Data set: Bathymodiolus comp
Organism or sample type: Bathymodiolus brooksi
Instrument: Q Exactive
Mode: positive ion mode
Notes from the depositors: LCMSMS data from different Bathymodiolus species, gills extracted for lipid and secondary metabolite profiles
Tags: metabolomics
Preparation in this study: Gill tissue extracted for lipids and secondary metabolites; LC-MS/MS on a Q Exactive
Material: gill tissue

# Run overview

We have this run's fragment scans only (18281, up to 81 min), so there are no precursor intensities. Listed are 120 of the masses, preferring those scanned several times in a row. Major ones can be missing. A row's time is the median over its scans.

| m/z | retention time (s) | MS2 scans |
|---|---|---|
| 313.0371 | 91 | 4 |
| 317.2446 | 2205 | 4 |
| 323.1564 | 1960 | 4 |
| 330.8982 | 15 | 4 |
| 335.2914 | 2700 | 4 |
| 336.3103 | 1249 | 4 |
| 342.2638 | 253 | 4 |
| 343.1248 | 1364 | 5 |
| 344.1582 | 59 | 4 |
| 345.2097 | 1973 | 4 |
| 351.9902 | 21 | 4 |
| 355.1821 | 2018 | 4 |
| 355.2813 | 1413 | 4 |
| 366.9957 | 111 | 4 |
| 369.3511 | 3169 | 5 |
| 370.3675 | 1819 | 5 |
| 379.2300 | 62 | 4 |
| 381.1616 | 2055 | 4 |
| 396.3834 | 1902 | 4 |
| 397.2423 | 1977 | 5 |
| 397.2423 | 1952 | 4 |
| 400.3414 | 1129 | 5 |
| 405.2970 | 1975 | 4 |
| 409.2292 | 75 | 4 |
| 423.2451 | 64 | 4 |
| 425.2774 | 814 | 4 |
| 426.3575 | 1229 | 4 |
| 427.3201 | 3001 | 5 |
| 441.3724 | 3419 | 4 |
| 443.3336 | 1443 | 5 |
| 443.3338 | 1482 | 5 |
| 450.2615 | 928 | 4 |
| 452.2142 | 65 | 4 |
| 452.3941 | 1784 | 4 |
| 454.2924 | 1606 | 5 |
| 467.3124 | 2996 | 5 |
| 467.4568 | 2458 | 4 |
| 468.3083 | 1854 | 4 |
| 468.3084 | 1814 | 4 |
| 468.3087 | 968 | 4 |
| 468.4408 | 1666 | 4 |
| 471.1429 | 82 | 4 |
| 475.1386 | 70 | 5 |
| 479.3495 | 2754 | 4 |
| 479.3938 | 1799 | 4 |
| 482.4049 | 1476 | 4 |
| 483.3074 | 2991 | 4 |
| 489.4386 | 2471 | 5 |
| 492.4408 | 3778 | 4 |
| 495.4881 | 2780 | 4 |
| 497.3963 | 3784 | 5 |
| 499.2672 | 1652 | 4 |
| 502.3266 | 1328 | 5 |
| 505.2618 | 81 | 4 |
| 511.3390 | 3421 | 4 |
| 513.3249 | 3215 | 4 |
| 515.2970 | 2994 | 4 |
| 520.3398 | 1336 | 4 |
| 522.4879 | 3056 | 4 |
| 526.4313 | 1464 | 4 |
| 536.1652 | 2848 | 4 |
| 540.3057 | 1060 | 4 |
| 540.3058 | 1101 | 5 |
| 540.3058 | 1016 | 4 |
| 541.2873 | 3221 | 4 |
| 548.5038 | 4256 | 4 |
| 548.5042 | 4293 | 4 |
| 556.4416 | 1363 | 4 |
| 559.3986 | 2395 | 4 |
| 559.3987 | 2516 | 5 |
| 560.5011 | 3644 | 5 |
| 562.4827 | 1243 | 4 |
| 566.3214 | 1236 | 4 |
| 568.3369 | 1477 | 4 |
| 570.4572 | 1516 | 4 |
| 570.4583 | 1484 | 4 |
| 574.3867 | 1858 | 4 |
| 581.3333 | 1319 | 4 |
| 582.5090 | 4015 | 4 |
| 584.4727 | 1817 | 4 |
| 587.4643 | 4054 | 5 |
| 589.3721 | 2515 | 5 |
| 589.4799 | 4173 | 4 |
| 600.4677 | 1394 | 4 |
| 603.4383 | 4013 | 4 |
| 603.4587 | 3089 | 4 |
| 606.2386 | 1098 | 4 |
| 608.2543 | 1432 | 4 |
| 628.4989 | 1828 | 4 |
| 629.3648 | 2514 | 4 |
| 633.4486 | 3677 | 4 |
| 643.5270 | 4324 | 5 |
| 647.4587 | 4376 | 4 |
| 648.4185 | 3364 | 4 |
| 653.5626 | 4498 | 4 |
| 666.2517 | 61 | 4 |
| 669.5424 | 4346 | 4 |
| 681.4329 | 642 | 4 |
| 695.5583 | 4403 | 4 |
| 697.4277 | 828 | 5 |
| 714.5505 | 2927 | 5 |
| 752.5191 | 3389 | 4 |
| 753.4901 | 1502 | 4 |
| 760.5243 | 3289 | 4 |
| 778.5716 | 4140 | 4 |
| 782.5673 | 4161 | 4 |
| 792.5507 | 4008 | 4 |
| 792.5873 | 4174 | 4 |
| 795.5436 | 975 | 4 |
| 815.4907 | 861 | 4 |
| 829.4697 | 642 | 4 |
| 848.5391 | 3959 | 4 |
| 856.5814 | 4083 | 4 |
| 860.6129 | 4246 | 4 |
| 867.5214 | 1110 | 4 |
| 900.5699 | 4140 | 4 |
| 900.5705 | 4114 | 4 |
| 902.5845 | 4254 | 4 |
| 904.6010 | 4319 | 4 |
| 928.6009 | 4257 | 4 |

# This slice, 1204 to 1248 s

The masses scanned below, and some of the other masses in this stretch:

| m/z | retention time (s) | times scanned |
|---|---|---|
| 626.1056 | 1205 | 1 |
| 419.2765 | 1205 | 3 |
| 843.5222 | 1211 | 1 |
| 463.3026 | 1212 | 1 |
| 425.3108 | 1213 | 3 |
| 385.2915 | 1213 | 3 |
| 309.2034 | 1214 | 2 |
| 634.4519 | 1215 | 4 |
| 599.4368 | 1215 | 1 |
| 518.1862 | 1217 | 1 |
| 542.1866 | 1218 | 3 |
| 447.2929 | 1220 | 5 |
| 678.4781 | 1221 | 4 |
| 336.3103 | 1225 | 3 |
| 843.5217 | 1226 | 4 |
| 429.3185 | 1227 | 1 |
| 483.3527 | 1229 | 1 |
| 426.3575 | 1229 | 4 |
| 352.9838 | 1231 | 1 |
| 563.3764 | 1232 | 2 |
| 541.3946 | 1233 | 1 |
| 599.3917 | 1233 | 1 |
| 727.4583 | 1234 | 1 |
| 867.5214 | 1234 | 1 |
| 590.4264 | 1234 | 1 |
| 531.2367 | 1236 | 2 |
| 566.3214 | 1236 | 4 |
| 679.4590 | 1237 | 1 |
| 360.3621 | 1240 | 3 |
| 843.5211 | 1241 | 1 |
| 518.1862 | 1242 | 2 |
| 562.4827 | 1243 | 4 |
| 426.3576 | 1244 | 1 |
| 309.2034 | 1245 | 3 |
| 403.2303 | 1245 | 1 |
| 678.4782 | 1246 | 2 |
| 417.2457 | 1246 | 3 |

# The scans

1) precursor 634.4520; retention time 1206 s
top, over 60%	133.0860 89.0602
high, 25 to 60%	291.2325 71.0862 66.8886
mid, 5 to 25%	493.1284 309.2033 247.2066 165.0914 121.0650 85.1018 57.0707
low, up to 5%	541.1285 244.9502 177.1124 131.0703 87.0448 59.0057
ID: [M+NH4]+ of C33H60O10; best candidate, uncertain: Nonoxynol-9, CCCCCCCCCc1ccc(OCCOCCOCCOCCOCCOCCOCCOCCOCCO)cc1.
Chance of each structure for C33H60O10 [M+NH4]+: Nonoxynol-9, CCCCCCCCCc1ccc(OCCOCCOCCOCCOCCOCCOCCOCCOCCO)cc1, p=52% | CCCCCCC(C)(C)c1ccc(OCCOCCOCCOCCOCCOCCOCCOCCOCCO)cc1, p=8% | CCC(C)CC(C)(CC)c1ccc(OCCOCCOCCOCCOCCOCCOCCOCCOCCO)cc1, p=6% | CCC(C)CCC(CC)c1ccc(OCCOCCOCCOCCOCCOCCOCCOCCOCCO)cc1, p=6% | none of these, p=28%
Peak formulas, by exact mass: m/z 57.0707 C4H9+ | m/z 71.0862 C5H11+ | m/z 85.1018 C6H13+ | m/z 87.0448 C4H7O2+ | m/z 89.0602 C4H9O2+ | m/z 121.0650 C8H9O+ | m/z 133.0860 C6H13O3+ | m/z 165.0914 C10H13O2+ | m/z 177.1124 C8H17O4+ | m/z 247.2066 C17H27O+ | m/z 291.2325 C19H31O2+

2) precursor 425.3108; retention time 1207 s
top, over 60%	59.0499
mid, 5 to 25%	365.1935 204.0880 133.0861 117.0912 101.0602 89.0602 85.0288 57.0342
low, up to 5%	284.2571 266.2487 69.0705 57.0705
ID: [M+H]+ of C21H44O8, probably PPG (7), CC(O)COC(C)COC(C)COC(C)COC(C)COC(C)COC(C)CO. Likely class: Organooxygen compounds.
Chance of each structure for C21H44O8 [M+H]+: PPG (7), CC(O)COC(C)COC(C)COC(C)COC(C)COC(C)COC(C)CO, p=70% | none of these, p=30%
Peak formulas, by exact mass: m/z 57.0342 C3H5O+ | m/z 59.0499 C3H7O+ | m/z 69.0705 C5H9+ | m/z 85.0288 C4H5O2+ | m/z 89.0602 C4H9O2+ | m/z 101.0602 C5H9O2+ | m/z 117.0912 C6H13O2+ | m/z 133.0861 C6H13O3+

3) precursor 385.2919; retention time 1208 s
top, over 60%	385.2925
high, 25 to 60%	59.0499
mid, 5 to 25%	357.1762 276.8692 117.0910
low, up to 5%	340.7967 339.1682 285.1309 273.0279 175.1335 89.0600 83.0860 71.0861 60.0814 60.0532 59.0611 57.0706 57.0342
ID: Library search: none. No confident formula. Small ions: 117.0910 C6H13O2+, 89.0600 C4H9O2+, 83.0860 C6H11+, 71.0861 C5H11+, 60.0814 C3H10N+.

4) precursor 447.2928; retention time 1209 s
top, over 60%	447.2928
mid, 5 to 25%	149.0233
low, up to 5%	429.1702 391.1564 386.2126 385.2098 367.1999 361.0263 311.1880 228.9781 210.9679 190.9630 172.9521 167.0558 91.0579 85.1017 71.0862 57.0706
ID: Ion formula C21H44NaO8+; adduct and structure open. This ion alone may not settle the call.

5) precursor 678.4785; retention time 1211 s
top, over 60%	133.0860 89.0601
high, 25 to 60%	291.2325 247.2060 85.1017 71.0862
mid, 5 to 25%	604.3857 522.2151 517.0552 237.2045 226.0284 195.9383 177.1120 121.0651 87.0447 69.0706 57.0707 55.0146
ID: Ion C35H68NO11+, likely [M+NH4]+ of C35H64O11; structure open. Likely class: Phenol ethers.
Chance of each structure for C35H64O11 [M+NH4]+: CCCCCCCCCc1ccc(OCCOCCOCCOCCOCCOCCOCCOCCOCCOCCO)cc1, p=29% | CCCCCCC(C)(C)c1ccc(OCCOCCOCCOCCOCCOCCOCCOCCOCCOCCO)cc1, p=14% | CC(C)C(C)CC(C)(C)c1ccc(OCCOCCOCCOCCOCCOCCOCCOCCOCCOCCO)cc1, p=6% | CC(C)CCCCCCc1ccc(OCCOCCOCCOCCOCCOCCOCCOCCOCCOCCO)cc1, p=3% | none of these, p=48%
Peak formulas, by exact mass: m/z 57.0707 C4H9+ | m/z 69.0706 C5H9+ | m/z 71.0862 C5H11+ | m/z 85.1017 C6H13+ | m/z 87.0447 C4H7O2+ | m/z 89.0601 C4H9O2+ | m/z 121.0651 C8H9O+ | m/z 133.0860 C6H13O3+ | m/z 177.1120 C8H17O4+ | m/z 247.2060 C17H27O+ | m/z 291.2325 C19H31O2+

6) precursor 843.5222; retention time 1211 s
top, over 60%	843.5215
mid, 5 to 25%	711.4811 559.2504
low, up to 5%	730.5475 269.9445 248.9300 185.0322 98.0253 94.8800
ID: Tentative composition C46H76NaO12+.

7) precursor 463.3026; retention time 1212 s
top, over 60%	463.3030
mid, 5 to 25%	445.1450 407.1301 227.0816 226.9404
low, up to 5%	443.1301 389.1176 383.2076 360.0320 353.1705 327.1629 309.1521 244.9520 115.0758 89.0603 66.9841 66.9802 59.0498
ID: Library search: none. No confident formula. Small ions: 115.0758 C6H11O2+, 89.0603 C4H9O2+, 59.0498 C3H7O+.

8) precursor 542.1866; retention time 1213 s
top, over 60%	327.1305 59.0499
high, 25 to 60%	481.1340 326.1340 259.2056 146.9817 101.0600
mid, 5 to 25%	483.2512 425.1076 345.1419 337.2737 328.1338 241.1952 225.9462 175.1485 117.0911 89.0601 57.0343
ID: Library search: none. No confident formula. Small ions: 117.0911 C6H13O2+, 101.0600 C5H9O2+, 89.0601 C4H9O2+.

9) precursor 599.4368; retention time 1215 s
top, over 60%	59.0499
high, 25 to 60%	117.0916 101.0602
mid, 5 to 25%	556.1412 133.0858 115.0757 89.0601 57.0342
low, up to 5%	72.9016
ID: [M+H]+ of C30H62O11; a weak lead is CC(O)COC(C)COC(C)COC(C)COC(C)COCC(C)OCC(C)OCC(C)OCC(C)OCC(C)O or something close to it.
Peak formulas, by exact mass: m/z 57.0342 C3H5O+ | m/z 59.0499 C3H7O+ | m/z 89.0601 C4H9O2+ | m/z 101.0602 C5H9O2+ | m/z 115.0757 C6H11O2+ | m/z 117.0916 C6H13O2+ | m/z 133.0858 C6H13O3+

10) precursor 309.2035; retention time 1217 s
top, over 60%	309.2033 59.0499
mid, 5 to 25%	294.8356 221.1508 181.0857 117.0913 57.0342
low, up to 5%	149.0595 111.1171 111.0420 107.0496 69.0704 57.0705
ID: [M+Na]+ of C16H30O4; best candidate, uncertain: 2,2,4-Trimethyl-1,3-pentadienol diisobutyrate, CC(C)C(=O)OCC(C)(C)C(OC(=O)C(C)C)C(C)C.
Chance of each structure for C16H30O4 [M+Na]+: 2,2,4-Trimethyl-1,3-pentadienol diisobutyrate, CC(C)C(=O)OCC(C)(C)C(OC(=O)C(C)C)C(C)C, p=52% | none of these, p=48%
Peak formulas, by exact mass: m/z 57.0342 C3H5O+ | m/z 57.0705 C4H9+ | m/z 59.0499 C3H7O+ | m/z 111.0420 C4H8NaO2+ | m/z 111.1171 C8H15+ | m/z 117.0913 C6H13O2+ | m/z 309.2033 C16H30NaO4+ (precursor)

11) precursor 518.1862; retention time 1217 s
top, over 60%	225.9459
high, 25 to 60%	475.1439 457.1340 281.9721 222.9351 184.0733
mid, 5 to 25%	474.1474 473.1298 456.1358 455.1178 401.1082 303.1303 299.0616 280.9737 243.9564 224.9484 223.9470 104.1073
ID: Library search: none. No confident formula. Mass differences fit C2H7N to 473.1298. Small ions: 104.1073 C5H14NO+. Possible markers: 104.1073 (choline).

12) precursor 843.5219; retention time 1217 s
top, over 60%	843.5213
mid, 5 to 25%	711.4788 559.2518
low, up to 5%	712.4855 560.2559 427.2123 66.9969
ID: Tentative composition C46H76NaO12+. A better scan would help confirm this.
Peak formulas, by exact mass: m/z 427.2123 C25H31O6+ | m/z 559.2518 C28H40NaO10+ | m/z 843.5213 C46H76NaO12+ (precursor)

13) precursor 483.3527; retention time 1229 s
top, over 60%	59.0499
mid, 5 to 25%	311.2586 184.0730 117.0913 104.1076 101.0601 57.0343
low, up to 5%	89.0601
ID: Likely PPG (8), CC(O)COC(C)COC(C)COC(C)COC(C)COC(C)COC(C)COC(C)CO or a close isomer (C24H50O9, [M+H]+). Likely class: Organooxygen compounds.
Chance of each structure for C24H50O9 [M+H]+: PPG (8), CC(O)COC(C)COC(C)COC(C)COC(C)COC(C)COC(C)COC(C)CO, p=21% | CC(O)COC(C)COC(C)COC(C)COCC(C)OCC(C)OCC(C)OCC(C)O, p=13% | none of these, p=66%
Peak formulas, by exact mass: m/z 57.0343 C3H5O+ | m/z 59.0499 C3H7O+ | m/z 101.0601 C5H9O2+ | m/z 117.0913 C6H13O2+

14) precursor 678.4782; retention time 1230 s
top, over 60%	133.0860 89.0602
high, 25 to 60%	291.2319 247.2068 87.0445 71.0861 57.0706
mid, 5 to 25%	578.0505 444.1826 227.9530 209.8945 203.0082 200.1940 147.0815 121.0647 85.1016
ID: Ion C35H68NO11+, likely [M+NH4]+ of C35H64O11; structure open. Likely class: Phenol ethers.
Chance of each structure for C35H64O11 [M+NH4]+: CCCCCCCCCc1ccc(OCCOCCOCCOCCOCCOCCOCCOCCOCCOCCO)cc1, p=29% | CCCCCCC(C)(C)c1ccc(OCCOCCOCCOCCOCCOCCOCCOCCOCCOCCO)cc1, p=14% | CC(C)C(C)CC(C)(C)c1ccc(OCCOCCOCCOCCOCCOCCOCCOCCOCCOCCO)cc1, p=6% | CC(C)CCCCCCc1ccc(OCCOCCOCCOCCOCCOCCOCCOCCOCCOCCO)cc1, p=3% | none of these, p=48%
Peak formulas, by exact mass: m/z 57.0706 C4H9+ | m/z 71.0861 C5H11+ | m/z 85.1016 C6H13+ | m/z 87.0445 C4H7O2+ | m/z 89.0602 C4H9O2+ | m/z 121.0647 C8H9O+ | m/z 133.0860 C6H13O3+ | m/z 147.0815 C10H11O+ | m/z 247.2068 C17H27O+ | m/z 291.2319 C19H31O2+

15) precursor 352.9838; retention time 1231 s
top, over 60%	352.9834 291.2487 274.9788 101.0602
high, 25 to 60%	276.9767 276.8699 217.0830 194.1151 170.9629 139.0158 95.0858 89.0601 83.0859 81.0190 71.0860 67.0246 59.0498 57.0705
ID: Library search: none. No confident formula. Small ions: 101.0602 C5H9O2+, 95.0858 C7H11+, 89.0601 C4H9O2+, 83.0859 C6H11+, 71.0860 C5H11+, 57.0705 C4H9+. Possible markers: 89.0601 (polyethylene glycol unit).

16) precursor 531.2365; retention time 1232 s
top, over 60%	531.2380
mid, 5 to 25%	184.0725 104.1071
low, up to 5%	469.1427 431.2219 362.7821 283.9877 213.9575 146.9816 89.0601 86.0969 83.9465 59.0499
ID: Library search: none. No confident formula. Small ions: 104.1071 C5H14NO+, 89.0601 C4H9O2+, 86.0969 C5H12N+. Possible markers: 104.1071 (choline), 89.0601 (polyethylene glycol unit).

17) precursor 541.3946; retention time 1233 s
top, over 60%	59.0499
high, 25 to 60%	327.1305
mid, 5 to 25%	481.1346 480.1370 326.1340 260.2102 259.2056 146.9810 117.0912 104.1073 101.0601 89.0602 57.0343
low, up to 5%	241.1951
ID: [M+H]+ of C27H56O10; best candidate, uncertain: PPG (9), CC(O)COC(C)COC(C)COC(C)COC(C)COC(C)COC(C)COC(C)COC(C)CO. Likely class: Organooxygen compounds.
Chance of each structure for C27H56O10 [M+H]+: PPG (9), CC(O)COC(C)COC(C)COC(C)COC(C)COC(C)COC(C)COC(C)COC(C)CO, p=70% | none of these, p=30%
Peak formulas, by exact mass: m/z 57.0343 C3H5O+ | m/z 59.0499 C3H7O+ | m/z 89.0602 C4H9O2+ | m/z 101.0601 C5H9O2+ | m/z 117.0912 C6H13O2+ | m/z 259.2056 C18H27O+

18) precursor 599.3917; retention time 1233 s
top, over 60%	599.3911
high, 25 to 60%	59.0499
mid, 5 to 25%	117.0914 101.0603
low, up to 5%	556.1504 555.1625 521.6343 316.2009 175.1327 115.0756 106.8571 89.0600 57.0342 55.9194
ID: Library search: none. No confident formula. Small ions: 117.0914 C6H13O2+, 101.0603 C5H9O2+, 89.0600 C4H9O2+, 57.0342 C3H5O+.

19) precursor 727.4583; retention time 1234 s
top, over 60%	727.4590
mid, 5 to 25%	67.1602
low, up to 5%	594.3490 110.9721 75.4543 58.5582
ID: Tentative composition C37H68NaO12+. This ion alone may not settle the call.

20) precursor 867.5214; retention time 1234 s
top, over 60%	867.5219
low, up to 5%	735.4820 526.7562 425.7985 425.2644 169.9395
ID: Tentative composition C48H76NaO12+.

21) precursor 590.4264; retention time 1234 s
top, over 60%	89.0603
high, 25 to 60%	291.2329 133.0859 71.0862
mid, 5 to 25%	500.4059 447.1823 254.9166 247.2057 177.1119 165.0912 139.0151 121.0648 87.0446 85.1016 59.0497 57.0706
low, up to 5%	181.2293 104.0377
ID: [M+NH4]+ of C31H56O9; a weak lead is CCCCCCCCCc1ccc(OCCOCCOCCOCCOCCOCCOCCOCCO)cc1 or something close to it. Likely class: Phenol ethers.
Chance of each structure for C31H56O9 [M+NH4]+: CCCCCCCCCc1ccc(OCCOCCOCCOCCOCCOCCOCCOCCO)cc1, p=42% | CCCCCCC(C)(C)c1ccc(OCCOCCOCCOCCOCCOCCOCCOCCO)cc1, p=7% | CCC(C)CCC(CC)c1ccc(OCCOCCOCCOCCOCCOCCOCCOCCO)cc1, p=3% | none of these, p=48%
Peak formulas, by exact mass: m/z 57.0706 C4H9+ | m/z 59.0497 C3H7O+ | m/z 71.0862 C5H11+ | m/z 85.1016 C6H13+ | m/z 87.0446 C4H7O2+ | m/z 121.0648 C8H9O+ | m/z 165.0912 C10H13O2+ | m/z 247.2057 C17H27O+ | m/z 291.2329 C19H31O2+

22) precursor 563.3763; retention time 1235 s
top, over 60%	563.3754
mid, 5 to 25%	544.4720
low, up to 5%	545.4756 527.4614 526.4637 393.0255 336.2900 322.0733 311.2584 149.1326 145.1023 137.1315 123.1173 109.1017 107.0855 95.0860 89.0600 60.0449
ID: Ion formula C27H56NaO10+; adduct and structure open. This ion alone may not settle the call.

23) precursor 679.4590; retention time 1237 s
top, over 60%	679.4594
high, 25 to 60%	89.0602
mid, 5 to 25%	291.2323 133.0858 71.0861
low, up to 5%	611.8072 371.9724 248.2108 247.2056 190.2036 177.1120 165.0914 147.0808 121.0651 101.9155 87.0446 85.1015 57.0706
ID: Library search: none. No confident formula. Small ions: 133.0858 C6H13O3+, 121.0651 C8H9O+, 89.0602 C4H9O2+, 87.0446 C4H7O2+, 85.1015 C6H13+, 71.0861 C5H11+. Possible markers: 133.0858 (polyethylene glycol unit), 89.0602 (polyethylene glycol unit).

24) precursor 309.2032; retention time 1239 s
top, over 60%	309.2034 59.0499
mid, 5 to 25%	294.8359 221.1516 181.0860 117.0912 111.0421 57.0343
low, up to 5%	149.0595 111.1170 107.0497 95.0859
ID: [M+Na]+ of C16H30O4; best candidate, uncertain: 2,2,4-Trimethyl-1,3-pentadienol diisobutyrate, CC(C)C(=O)OCC(C)(C)C(OC(=O)C(C)C)C(C)C.
Chance of each structure for C16H30O4 [M+Na]+: 2,2,4-Trimethyl-1,3-pentadienol diisobutyrate, CC(C)C(=O)OCC(C)(C)C(OC(=O)C(C)C)C(C)C, p=52% | none of these, p=48%
Peak formulas, by exact mass: m/z 57.0343 C3H5O+ | m/z 59.0499 C3H7O+ | m/z 107.0497 C7H7O+ | m/z 111.0421 C4H8NaO2+ | m/z 117.0912 C6H13O2+ | m/z 221.1516 C12H22NaO2+ | m/z 309.2034 C16H30NaO4+ (precursor)

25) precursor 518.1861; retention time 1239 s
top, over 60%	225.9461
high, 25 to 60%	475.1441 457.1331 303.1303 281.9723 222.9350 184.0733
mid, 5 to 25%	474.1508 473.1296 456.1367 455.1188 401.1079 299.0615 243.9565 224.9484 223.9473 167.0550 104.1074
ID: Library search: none. No confident formula. Mass differences fit C2H7N to 473.1296. Small ions: 104.1074 C5H14NO+. Possible markers: 104.1074 (choline).

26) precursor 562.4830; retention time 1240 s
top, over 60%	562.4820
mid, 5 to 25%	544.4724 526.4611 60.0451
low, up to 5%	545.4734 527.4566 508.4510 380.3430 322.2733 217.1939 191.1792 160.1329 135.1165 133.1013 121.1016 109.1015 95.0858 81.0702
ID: [M+H]+ of C35H63NO4; a weak lead is 35-aminobacteriohopane-31,32,33,34-tetrol, CC(CC(O)C(O)C(O)C(O)CN)C1CCC2(C)C1CCC1(C)C2CCC2C3(C)CCCC(C)(C)C3CCC21C or something close to it.
Chance of each structure for C35H63NO4 [M+H]+: 35-aminobacteriohopane-31,32,33,34-tetrol, CC(CC(O)C(O)C(O)C(O)CN)C1CCC2(C)C1CCC1(C)C2CCC2C3(C)CCCC(C)(C)C3CCC21C, p=37% | CC1(C)CCCC2(C)C1CCC1(C)C2CCC2C3(C)CCC(C(CO)CCC(O)C(O)C(O)CN)C3CCC21C (in silico), p=3% | none of these, p=60%
Peak formulas, by exact mass: m/z 60.0451 C2H6NO+ | m/z 95.0858 C7H11+ | m/z 109.1015 C8H13+ | m/z 135.1165 C10H15+ | m/z 191.1792 C14H23+ | m/z 544.4724 C35H62NO3+ | m/z 562.4820 C35H64NO4+ (precursor)

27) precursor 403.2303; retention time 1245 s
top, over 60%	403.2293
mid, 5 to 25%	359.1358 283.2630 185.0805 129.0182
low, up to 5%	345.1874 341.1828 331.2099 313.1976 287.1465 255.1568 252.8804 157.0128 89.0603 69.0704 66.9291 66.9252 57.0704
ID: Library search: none. No confident formula. Small ions: 89.0603 C4H9O2+, 69.0704 C5H9+, 57.0704 C4H9+. Possible markers: 89.0603 (polyethylene glycol unit).

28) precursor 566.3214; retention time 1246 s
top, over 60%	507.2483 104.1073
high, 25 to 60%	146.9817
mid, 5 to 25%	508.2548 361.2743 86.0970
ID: Probably LPC 20:4, C28H50NO7P, as [M+Na]+.
Peak formulas, by exact mass: m/z 86.0970 C5H12N+ | m/z 104.1073 C5H14NO+ | m/z 146.9817 C2H5NaO4P+ | m/z 361.2743 C23H37O3+ | m/z 507.2483 C25H41NaO7P+

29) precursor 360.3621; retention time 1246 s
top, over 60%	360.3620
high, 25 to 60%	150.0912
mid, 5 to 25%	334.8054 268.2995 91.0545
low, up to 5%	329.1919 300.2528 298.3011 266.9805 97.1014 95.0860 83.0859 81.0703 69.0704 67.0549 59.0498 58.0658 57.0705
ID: Ion formula C25H46N+; adduct and structure open.

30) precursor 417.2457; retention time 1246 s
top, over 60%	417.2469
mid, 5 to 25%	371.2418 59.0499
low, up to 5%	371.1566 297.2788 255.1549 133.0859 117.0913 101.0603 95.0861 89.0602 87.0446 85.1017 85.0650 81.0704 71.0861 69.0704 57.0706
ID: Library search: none. No confident formula. Mass differences fit CH2O2 to 371.2418. Small ions: 133.0859 C6H13O3+, 117.0913 C6H13O2+, 101.0603 C5H9O2+, 95.0861 C7H11+, 89.0602 C4H9O2+, 87.0446 C4H7O2+, 85.1017 C6H13+, 85.0650 C5H9O+, 81.0704 C6H9+, 71.0861 C5H11+, 69.0704 C5H9+.

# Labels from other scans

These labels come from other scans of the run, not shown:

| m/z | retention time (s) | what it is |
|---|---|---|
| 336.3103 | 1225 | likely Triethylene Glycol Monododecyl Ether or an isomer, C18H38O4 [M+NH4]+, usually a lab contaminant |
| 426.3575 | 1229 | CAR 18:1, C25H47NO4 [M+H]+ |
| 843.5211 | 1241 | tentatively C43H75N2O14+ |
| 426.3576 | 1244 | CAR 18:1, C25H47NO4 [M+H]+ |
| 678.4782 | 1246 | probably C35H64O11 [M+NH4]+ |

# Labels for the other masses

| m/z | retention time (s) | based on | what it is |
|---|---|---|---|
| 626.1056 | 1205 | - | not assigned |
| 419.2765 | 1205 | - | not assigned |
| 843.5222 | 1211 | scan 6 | tentatively C46H76NaO12+ |
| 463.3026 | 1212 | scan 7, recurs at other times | not assigned (perhaps background, or a peak's tail) |
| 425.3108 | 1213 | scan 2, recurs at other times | likely PPG (7), C21H44O8 [M+H]+, usually a lab contaminant (perhaps background, or a peak's tail) |
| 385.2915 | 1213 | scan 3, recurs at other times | not assigned (perhaps background, or a peak's tail) |
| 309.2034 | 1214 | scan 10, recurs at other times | tentatively 2,2,4-Trimethyl-1,3-pentadienol diisobutyrate, C16H30O4 [M+Na]+, usually a lab contaminant (perhaps background, or a peak's tail) |
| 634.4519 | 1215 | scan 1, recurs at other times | tentatively Nonoxynol-9, C33H60O10 [M+NH4]+, usually a lab contaminant (perhaps background, or a peak's tail) |
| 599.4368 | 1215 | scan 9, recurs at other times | tentatively CC(O)COC(C)COC(C)COC(C)COC(C)COCC(C)OCC(C)OCC(C)OCC(C)OCC(C)O or an isomer, C30H62O11 [M+H]+, usually a lab contaminant (perhaps background, or a peak's tail) |
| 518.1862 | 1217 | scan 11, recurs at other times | not assigned (perhaps background, or a peak's tail) |
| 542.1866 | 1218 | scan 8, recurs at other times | not assigned (perhaps background, or a peak's tail) |
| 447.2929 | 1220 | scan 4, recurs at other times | probably C21H44NaO8+ (perhaps background, or a peak's tail) |
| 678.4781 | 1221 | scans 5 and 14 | probably C35H64O11 [M+NH4]+ |
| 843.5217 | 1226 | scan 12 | tentatively C46H76NaO12+ |
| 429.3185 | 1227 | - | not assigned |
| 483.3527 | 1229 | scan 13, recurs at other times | likely PPG (8) or an isomer, C24H50O9 [M+H]+, usually a lab contaminant (perhaps background, or a peak's tail) |
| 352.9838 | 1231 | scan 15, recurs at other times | not assigned (perhaps background, or a peak's tail) |
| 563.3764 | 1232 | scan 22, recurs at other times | probably C27H56NaO10+ (perhaps background, or a peak's tail) |
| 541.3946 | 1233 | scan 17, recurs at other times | tentatively PPG (9), C27H56O10 [M+H]+, usually a lab contaminant (perhaps background, or a peak's tail) |
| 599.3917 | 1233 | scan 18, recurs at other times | not assigned (perhaps background, or a peak's tail) |
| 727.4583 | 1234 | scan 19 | tentatively C37H68NaO12+ |
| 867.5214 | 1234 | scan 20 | tentatively C48H76NaO12+ |
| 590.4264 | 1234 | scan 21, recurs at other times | tentatively CCCCCCCCCc1ccc(OCCOCCOCCOCCOCCOCCOCCOCCO)cc1 or an isomer, C31H56O9 [M+NH4]+, usually a lab contaminant (perhaps background, or a peak's tail) |
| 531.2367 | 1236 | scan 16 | not assigned |
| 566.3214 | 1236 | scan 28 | likely LPC 20:4, C28H50NO7P [M+Na]+ |
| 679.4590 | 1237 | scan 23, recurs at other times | not assigned (perhaps background, or a peak's tail) |
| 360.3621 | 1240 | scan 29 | probably C25H46N+ |
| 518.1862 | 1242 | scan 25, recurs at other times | not assigned (perhaps background, or a peak's tail) |
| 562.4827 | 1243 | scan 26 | tentatively 35-aminobacteriohopane-31,32,33,34-tetrol or an isomer, C35H63NO4 [M+H]+ |
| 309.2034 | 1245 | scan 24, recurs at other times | tentatively 2,2,4-Trimethyl-1,3-pentadienol diisobutyrate, C16H30O4 [M+Na]+, usually a lab contaminant (perhaps background, or a peak's tail) |
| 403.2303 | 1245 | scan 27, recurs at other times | not assigned (perhaps background, or a peak's tail) |
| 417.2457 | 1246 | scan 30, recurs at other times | not assigned (perhaps background, or a peak's tail) |